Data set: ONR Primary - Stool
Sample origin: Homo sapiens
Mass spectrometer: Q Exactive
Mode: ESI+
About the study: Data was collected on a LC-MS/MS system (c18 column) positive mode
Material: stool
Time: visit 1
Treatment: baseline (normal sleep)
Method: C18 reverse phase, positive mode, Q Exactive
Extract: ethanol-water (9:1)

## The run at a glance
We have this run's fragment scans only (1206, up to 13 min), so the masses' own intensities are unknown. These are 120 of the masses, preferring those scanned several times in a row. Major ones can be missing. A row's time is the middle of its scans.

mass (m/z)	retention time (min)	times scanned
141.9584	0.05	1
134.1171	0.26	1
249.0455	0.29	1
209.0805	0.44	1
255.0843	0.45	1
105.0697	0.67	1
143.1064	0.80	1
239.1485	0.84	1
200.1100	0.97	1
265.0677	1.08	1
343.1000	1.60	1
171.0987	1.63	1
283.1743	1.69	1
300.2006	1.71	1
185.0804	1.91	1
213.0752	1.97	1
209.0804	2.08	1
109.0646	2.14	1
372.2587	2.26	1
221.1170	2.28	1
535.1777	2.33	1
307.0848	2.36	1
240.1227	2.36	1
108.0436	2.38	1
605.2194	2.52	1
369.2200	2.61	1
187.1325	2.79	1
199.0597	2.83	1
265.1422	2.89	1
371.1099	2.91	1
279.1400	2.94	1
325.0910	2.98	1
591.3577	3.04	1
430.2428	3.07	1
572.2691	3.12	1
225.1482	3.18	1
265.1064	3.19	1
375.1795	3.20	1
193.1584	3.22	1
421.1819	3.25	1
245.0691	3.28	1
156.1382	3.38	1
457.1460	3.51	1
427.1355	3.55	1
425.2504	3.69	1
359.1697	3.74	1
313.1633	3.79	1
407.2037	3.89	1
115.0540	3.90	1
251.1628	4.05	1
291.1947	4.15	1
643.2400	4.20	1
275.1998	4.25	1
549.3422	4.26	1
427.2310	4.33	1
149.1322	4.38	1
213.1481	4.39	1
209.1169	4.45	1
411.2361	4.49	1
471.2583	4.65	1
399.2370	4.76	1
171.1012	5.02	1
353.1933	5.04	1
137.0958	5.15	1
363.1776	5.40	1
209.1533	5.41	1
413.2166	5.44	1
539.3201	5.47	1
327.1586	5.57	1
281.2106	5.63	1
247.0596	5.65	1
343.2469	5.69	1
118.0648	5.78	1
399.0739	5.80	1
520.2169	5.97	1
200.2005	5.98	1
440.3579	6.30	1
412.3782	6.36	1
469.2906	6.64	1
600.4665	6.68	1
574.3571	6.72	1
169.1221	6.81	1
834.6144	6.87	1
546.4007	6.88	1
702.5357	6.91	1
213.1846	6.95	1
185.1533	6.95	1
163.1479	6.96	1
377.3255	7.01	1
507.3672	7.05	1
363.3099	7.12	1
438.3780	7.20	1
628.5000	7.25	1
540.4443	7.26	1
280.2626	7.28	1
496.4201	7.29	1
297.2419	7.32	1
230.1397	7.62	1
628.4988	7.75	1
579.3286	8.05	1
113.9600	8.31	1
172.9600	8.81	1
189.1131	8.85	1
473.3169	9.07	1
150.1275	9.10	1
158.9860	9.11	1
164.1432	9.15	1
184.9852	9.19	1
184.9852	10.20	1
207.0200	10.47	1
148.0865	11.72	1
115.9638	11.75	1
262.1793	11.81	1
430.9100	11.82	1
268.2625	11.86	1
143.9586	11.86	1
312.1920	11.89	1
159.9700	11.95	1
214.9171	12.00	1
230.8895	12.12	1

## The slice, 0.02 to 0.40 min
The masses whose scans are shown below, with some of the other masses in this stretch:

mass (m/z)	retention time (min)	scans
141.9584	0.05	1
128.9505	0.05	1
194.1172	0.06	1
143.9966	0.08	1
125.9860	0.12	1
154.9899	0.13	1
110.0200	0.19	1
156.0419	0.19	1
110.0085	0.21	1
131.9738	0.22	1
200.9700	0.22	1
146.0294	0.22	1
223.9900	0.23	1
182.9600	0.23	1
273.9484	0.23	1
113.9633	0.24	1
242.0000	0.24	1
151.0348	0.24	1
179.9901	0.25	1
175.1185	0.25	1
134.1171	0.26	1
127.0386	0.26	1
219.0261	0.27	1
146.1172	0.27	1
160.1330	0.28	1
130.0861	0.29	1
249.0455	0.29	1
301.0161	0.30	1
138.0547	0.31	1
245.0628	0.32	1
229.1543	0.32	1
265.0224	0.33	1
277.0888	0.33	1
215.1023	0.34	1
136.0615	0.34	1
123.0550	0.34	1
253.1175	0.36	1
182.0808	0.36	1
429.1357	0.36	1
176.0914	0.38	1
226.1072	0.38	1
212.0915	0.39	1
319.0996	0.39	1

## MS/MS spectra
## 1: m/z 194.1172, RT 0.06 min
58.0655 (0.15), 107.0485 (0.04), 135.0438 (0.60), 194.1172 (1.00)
Tentatively (4-carboxyphenyl)methyl-trimethylazanium, C[N+](C)(C)Cc1ccc(C(=O)O)cc1 or a related isomer (C11H16NO2, [M]+). (p = 0.52).
Structure candidates for C11H16NO2 [M]+, most likely first: (4-carboxyphenyl)methyl-trimethylazanium, C[N+](C)(C)Cc1ccc(C(=O)O)cc1 (0.35); (3-carboxyphenyl)methyl-trimethylazanium, C[N+](C)(C)Cc1cccc(C(=O)O)c1 (0.06); other (0.59)

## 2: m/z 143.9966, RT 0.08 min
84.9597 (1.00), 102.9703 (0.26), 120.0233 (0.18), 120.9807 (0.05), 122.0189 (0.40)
Likely inorganic or metal-containing ion. This scan alone may not settle the call. (p = 0.78)

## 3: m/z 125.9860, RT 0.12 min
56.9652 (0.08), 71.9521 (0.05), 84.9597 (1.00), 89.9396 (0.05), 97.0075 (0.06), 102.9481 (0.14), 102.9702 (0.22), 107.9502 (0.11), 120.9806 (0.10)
Likely inorganic or metal-containing ion. (p = 0.80)

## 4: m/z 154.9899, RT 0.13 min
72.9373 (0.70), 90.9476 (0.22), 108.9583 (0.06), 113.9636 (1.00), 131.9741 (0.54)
Likely inorganic or metal-containing ion. (p = 0.80)

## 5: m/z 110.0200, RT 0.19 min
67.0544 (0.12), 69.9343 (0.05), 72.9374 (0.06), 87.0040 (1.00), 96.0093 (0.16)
Likely inorganic or metal-containing ion. This scan alone may not settle the call. (p = 0.90)

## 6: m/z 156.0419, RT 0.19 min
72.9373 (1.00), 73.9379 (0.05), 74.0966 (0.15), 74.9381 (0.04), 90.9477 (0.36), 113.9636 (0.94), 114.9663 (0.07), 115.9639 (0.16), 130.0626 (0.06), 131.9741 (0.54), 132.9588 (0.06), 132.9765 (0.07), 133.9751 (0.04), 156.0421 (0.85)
Likely inorganic or metal-containing ion. This scan alone may not settle the call. (p = 0.78)

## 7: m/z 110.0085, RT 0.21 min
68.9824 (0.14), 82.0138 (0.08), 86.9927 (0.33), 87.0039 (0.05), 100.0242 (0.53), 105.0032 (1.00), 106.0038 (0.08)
Probably not a sample metabolite as such: magnesium adduct ion, MgC3H4NO2+. (p = 0.96)

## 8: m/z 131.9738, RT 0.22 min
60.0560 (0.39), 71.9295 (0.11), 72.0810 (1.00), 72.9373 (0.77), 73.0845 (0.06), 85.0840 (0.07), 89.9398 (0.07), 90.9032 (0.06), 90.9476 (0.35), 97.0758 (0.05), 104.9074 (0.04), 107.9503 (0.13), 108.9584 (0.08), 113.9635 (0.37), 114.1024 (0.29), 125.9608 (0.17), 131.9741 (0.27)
Probably not a sample metabolite as such: iron adduct ion, FeC2H6NO2+. (p = 0.97)

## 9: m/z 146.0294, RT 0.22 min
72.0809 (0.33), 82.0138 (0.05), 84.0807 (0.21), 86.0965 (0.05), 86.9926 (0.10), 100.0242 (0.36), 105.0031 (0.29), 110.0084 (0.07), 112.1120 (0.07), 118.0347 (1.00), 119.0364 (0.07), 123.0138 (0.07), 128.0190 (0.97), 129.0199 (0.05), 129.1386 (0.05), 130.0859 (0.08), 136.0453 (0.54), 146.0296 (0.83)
Probably not a sample metabolite as such: magnesium adduct ion, MgC3H8NO4+. (p = 0.81)

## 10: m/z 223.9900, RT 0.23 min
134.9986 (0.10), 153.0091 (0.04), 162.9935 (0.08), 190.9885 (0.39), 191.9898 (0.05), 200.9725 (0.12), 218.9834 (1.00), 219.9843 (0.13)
Likely metal adduct ion. (p = 0.58)

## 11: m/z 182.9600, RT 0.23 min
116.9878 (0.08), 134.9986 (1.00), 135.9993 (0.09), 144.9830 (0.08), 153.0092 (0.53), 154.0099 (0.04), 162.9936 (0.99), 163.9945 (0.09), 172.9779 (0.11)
Probably not a sample metabolite as such: calcium adduct ion, CaC6H2NO2Na+. (p = 0.59)

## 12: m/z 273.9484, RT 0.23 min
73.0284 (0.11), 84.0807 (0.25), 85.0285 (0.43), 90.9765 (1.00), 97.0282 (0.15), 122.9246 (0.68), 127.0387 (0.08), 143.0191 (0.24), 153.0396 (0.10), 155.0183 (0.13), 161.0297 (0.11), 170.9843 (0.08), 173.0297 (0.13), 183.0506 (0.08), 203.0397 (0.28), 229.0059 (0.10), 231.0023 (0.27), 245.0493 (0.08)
Likely inorganic or metal-containing ion. This scan alone may not settle the call. (p = 0.74)

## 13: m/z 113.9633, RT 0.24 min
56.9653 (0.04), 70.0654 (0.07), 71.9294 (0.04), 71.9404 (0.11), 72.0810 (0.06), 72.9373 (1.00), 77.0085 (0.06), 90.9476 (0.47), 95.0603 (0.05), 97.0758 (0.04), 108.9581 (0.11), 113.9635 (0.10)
Likely inorganic or metal-containing ion. (p = 0.80)

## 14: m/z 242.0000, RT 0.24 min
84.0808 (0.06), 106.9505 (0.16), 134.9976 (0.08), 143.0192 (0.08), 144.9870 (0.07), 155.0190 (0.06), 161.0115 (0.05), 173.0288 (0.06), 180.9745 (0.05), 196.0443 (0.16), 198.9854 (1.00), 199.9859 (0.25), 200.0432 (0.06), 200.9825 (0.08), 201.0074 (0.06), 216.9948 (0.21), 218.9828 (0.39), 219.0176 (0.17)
Likely metal adduct ion. (p = 0.61)

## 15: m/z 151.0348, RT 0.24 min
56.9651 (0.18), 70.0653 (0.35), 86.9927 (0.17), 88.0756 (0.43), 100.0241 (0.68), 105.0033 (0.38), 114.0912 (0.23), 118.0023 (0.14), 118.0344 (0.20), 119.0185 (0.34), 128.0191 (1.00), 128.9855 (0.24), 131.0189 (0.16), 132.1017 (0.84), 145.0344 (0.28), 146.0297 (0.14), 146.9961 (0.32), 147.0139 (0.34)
Probably not a sample metabolite as such: magnesium adduct ion, MgC5H7N2O2+. This scan alone may not settle the call. (p = 0.77)

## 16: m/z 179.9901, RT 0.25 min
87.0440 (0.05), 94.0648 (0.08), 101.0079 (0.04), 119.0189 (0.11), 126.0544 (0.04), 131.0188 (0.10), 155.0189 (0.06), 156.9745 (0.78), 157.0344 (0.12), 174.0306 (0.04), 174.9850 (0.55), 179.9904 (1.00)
Likely inorganic or metal-containing ion. (p = 0.80)

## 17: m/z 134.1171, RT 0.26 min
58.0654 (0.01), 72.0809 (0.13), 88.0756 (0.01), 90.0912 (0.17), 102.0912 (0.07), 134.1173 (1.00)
Ion formula C6H16NO2+; adduct and structure open. (p = 1.00) Likely class: Organonitrogen compounds.

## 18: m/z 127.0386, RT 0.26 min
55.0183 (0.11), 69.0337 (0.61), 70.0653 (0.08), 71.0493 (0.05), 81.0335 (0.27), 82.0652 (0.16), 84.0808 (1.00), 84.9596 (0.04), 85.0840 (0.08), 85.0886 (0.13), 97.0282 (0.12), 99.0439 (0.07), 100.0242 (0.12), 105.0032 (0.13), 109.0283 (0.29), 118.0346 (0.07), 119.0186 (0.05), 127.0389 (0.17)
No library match. No confident formula. Precursor loses H2O to 109.0283, CH2O to 97.0282, CH2O2 to 81.0335. Fragments with one fitting formula: 109.0283 C6H5O2+, 97.0282 C5H5O2+, 81.0335 C5H5O+, 69.0337 C4H5O+, 55.0183 C3H3O+.

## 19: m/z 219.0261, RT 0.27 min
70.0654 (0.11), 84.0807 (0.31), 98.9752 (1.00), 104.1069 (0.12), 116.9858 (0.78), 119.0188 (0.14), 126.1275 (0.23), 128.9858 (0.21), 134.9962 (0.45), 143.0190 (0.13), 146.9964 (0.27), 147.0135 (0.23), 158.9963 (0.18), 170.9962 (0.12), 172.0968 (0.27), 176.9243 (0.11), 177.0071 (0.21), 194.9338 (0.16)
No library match. No confident formula. Fragments with one fitting formula: 70.0654 C4H8N+.

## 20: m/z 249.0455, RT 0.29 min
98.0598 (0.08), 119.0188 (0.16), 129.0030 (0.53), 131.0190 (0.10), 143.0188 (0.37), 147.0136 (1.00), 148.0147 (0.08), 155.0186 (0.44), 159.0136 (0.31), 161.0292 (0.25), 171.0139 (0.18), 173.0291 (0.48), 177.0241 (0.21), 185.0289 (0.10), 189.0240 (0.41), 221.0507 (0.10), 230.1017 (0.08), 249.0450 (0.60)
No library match. No confident formula. Precursor loses C2H4O2 to 189.0240, CH2O2 + H2O to 185.0289.

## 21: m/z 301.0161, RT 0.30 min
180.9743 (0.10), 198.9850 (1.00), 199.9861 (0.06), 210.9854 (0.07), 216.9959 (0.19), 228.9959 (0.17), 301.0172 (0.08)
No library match. Formula candidates: C9H10NaO10+ 0.68. If right, neutral C9H10O10, [M+Na]+.

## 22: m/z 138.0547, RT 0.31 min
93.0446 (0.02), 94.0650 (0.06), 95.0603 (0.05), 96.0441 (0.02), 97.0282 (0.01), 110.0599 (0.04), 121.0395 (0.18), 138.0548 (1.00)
Best ion formula, uncertain: C7H8NO2+.

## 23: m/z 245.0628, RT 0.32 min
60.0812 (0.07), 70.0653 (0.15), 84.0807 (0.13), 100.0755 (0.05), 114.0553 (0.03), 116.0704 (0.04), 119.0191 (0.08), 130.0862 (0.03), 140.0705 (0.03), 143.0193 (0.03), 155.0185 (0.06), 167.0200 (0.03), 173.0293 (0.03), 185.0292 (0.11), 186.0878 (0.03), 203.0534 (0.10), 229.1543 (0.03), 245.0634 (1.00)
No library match. No confident formula. Precursor loses C2H2O to 203.0534. Fragments with one fitting formula: 140.0705 C7H10NO2+, 70.0653 C4H8N+. Possible markers: 70.0653 (proline immonium).

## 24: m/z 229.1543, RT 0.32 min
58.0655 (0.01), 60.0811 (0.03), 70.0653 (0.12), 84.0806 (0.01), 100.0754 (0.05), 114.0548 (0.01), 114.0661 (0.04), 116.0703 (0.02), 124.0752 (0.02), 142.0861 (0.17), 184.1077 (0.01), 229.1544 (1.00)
[M]+ of C11H21N2O3; best candidate, uncertain: Tmap, CC(C(=O)N1CCCC1C(=O)[O-])[N+](C)(C)C. (p = 0.69). Likely class: Carboxylic acids and derivatives.
Structure candidates for C11H20N2O3 [M]+, most likely first: Tmap, CC(C(=O)N1CCCC1C(=O)[O-])[N+](C)(C)C (0.69); other (0.31)

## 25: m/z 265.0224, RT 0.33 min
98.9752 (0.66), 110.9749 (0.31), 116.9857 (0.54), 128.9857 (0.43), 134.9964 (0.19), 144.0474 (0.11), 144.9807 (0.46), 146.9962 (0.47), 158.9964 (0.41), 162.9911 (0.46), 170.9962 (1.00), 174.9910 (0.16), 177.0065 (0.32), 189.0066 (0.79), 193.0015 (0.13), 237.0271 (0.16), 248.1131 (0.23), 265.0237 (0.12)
Probably not a sample metabolite as such: calcium adduct ion, CaC7H13O8+. (p = 0.97)

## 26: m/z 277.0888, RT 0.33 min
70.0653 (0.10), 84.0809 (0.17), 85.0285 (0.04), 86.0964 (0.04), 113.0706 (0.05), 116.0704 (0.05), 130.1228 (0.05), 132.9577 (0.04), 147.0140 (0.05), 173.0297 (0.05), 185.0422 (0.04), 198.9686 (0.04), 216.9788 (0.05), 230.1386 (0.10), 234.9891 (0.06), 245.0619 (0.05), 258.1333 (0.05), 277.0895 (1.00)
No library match. No confident formula. Precursor loses CH4O to 245.0619. Fragments with one fitting formula: 116.0704 C5H10NO2+, 113.0706 C5H9N2O+, 86.0964 C5H12N+, 85.0285 C4H5O2+, 70.0653 C4H8N+. Possible markers: 86.0964 (leucine or isoleucine immonium), 70.0653 (proline immonium).

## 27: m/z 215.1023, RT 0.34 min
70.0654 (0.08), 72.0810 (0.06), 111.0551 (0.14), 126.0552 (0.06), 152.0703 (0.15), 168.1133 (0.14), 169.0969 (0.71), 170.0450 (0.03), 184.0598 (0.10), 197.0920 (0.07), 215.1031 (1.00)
Likely formula C9H14N2O4 ([M+H]+, ion C9H15N2O4+). (p = 0.92)

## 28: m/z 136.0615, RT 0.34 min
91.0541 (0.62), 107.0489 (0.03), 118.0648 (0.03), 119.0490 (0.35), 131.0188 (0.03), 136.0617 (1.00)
Ion formula C5H6N5+; adduct and structure open.

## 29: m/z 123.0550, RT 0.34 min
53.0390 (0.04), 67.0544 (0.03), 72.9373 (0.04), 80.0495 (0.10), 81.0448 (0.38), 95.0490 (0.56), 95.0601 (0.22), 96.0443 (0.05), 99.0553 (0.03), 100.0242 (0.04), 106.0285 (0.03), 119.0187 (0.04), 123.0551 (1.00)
Ion formula C6H7N2O+; adduct and structure open. (p = 1.00)

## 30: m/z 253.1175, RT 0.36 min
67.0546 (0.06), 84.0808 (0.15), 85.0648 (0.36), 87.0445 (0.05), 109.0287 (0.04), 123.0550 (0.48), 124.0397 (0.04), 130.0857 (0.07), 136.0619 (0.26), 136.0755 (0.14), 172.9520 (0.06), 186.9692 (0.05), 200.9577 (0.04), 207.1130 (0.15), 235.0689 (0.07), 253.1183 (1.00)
Best ion formula, uncertain: C12H17N2O4+. (p = 0.86)

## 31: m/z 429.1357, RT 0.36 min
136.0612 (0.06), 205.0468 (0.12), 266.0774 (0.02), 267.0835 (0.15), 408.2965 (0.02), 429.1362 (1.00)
Likely formula C17H26O11 ([M+Na]+, ion C17H26NaO11+). (p = 0.77)

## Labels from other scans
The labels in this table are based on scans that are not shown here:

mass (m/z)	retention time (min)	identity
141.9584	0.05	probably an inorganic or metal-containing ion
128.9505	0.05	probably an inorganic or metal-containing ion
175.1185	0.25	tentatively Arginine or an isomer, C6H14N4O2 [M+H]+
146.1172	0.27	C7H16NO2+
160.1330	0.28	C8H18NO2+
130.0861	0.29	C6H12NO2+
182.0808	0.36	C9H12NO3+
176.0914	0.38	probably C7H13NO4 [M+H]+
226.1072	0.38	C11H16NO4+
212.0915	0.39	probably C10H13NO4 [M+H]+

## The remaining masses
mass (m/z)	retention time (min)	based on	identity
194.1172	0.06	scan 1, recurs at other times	tentatively (4-carboxyphenyl)methyl-trimethylazanium or an isomer, C11H16NO2 [M]+, usually a lab contaminant (perhaps background, or a peak's tail)
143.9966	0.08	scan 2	probably an inorganic or metal-containing ion
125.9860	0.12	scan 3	probably an inorganic or metal-containing ion
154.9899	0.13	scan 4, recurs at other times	probably an inorganic or metal-containing ion (perhaps background, or a peak's tail)
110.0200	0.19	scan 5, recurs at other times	probably an inorganic or metal-containing ion (perhaps background, or a peak's tail)
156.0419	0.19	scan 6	probably an inorganic or metal-containing ion
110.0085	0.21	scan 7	probably a magnesium adduct ion
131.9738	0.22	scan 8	probably an iron adduct ion
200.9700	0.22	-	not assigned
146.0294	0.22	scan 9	probably a magnesium adduct ion
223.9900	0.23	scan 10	probably a metal adduct ion
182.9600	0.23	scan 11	probably a calcium adduct ion
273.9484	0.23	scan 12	probably an inorganic or metal-containing ion
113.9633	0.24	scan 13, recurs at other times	probably an inorganic or metal-containing ion (perhaps background, or a peak's tail)
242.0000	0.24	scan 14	probably a metal adduct ion
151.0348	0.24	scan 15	probably a magnesium adduct ion
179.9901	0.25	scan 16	probably an inorganic or metal-containing ion
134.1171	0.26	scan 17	C6H16NO2+
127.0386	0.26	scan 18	not assigned
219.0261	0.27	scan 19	not assigned
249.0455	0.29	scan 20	not assigned
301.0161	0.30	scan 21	not assigned
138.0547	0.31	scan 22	tentatively C7H8NO2+
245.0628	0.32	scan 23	not assigned
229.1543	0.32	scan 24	tentatively Tmap, C11H21N2O3 [M]+
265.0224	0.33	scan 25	probably a calcium adduct ion
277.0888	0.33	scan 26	not assigned
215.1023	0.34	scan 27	probably C9H14N2O4 [M+H]+
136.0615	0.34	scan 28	probably C5H6N5+
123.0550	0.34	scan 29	C6H7N2O+
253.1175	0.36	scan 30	tentatively C12H17N2O4+
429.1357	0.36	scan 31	probably C17H26O11 [M+Na]+
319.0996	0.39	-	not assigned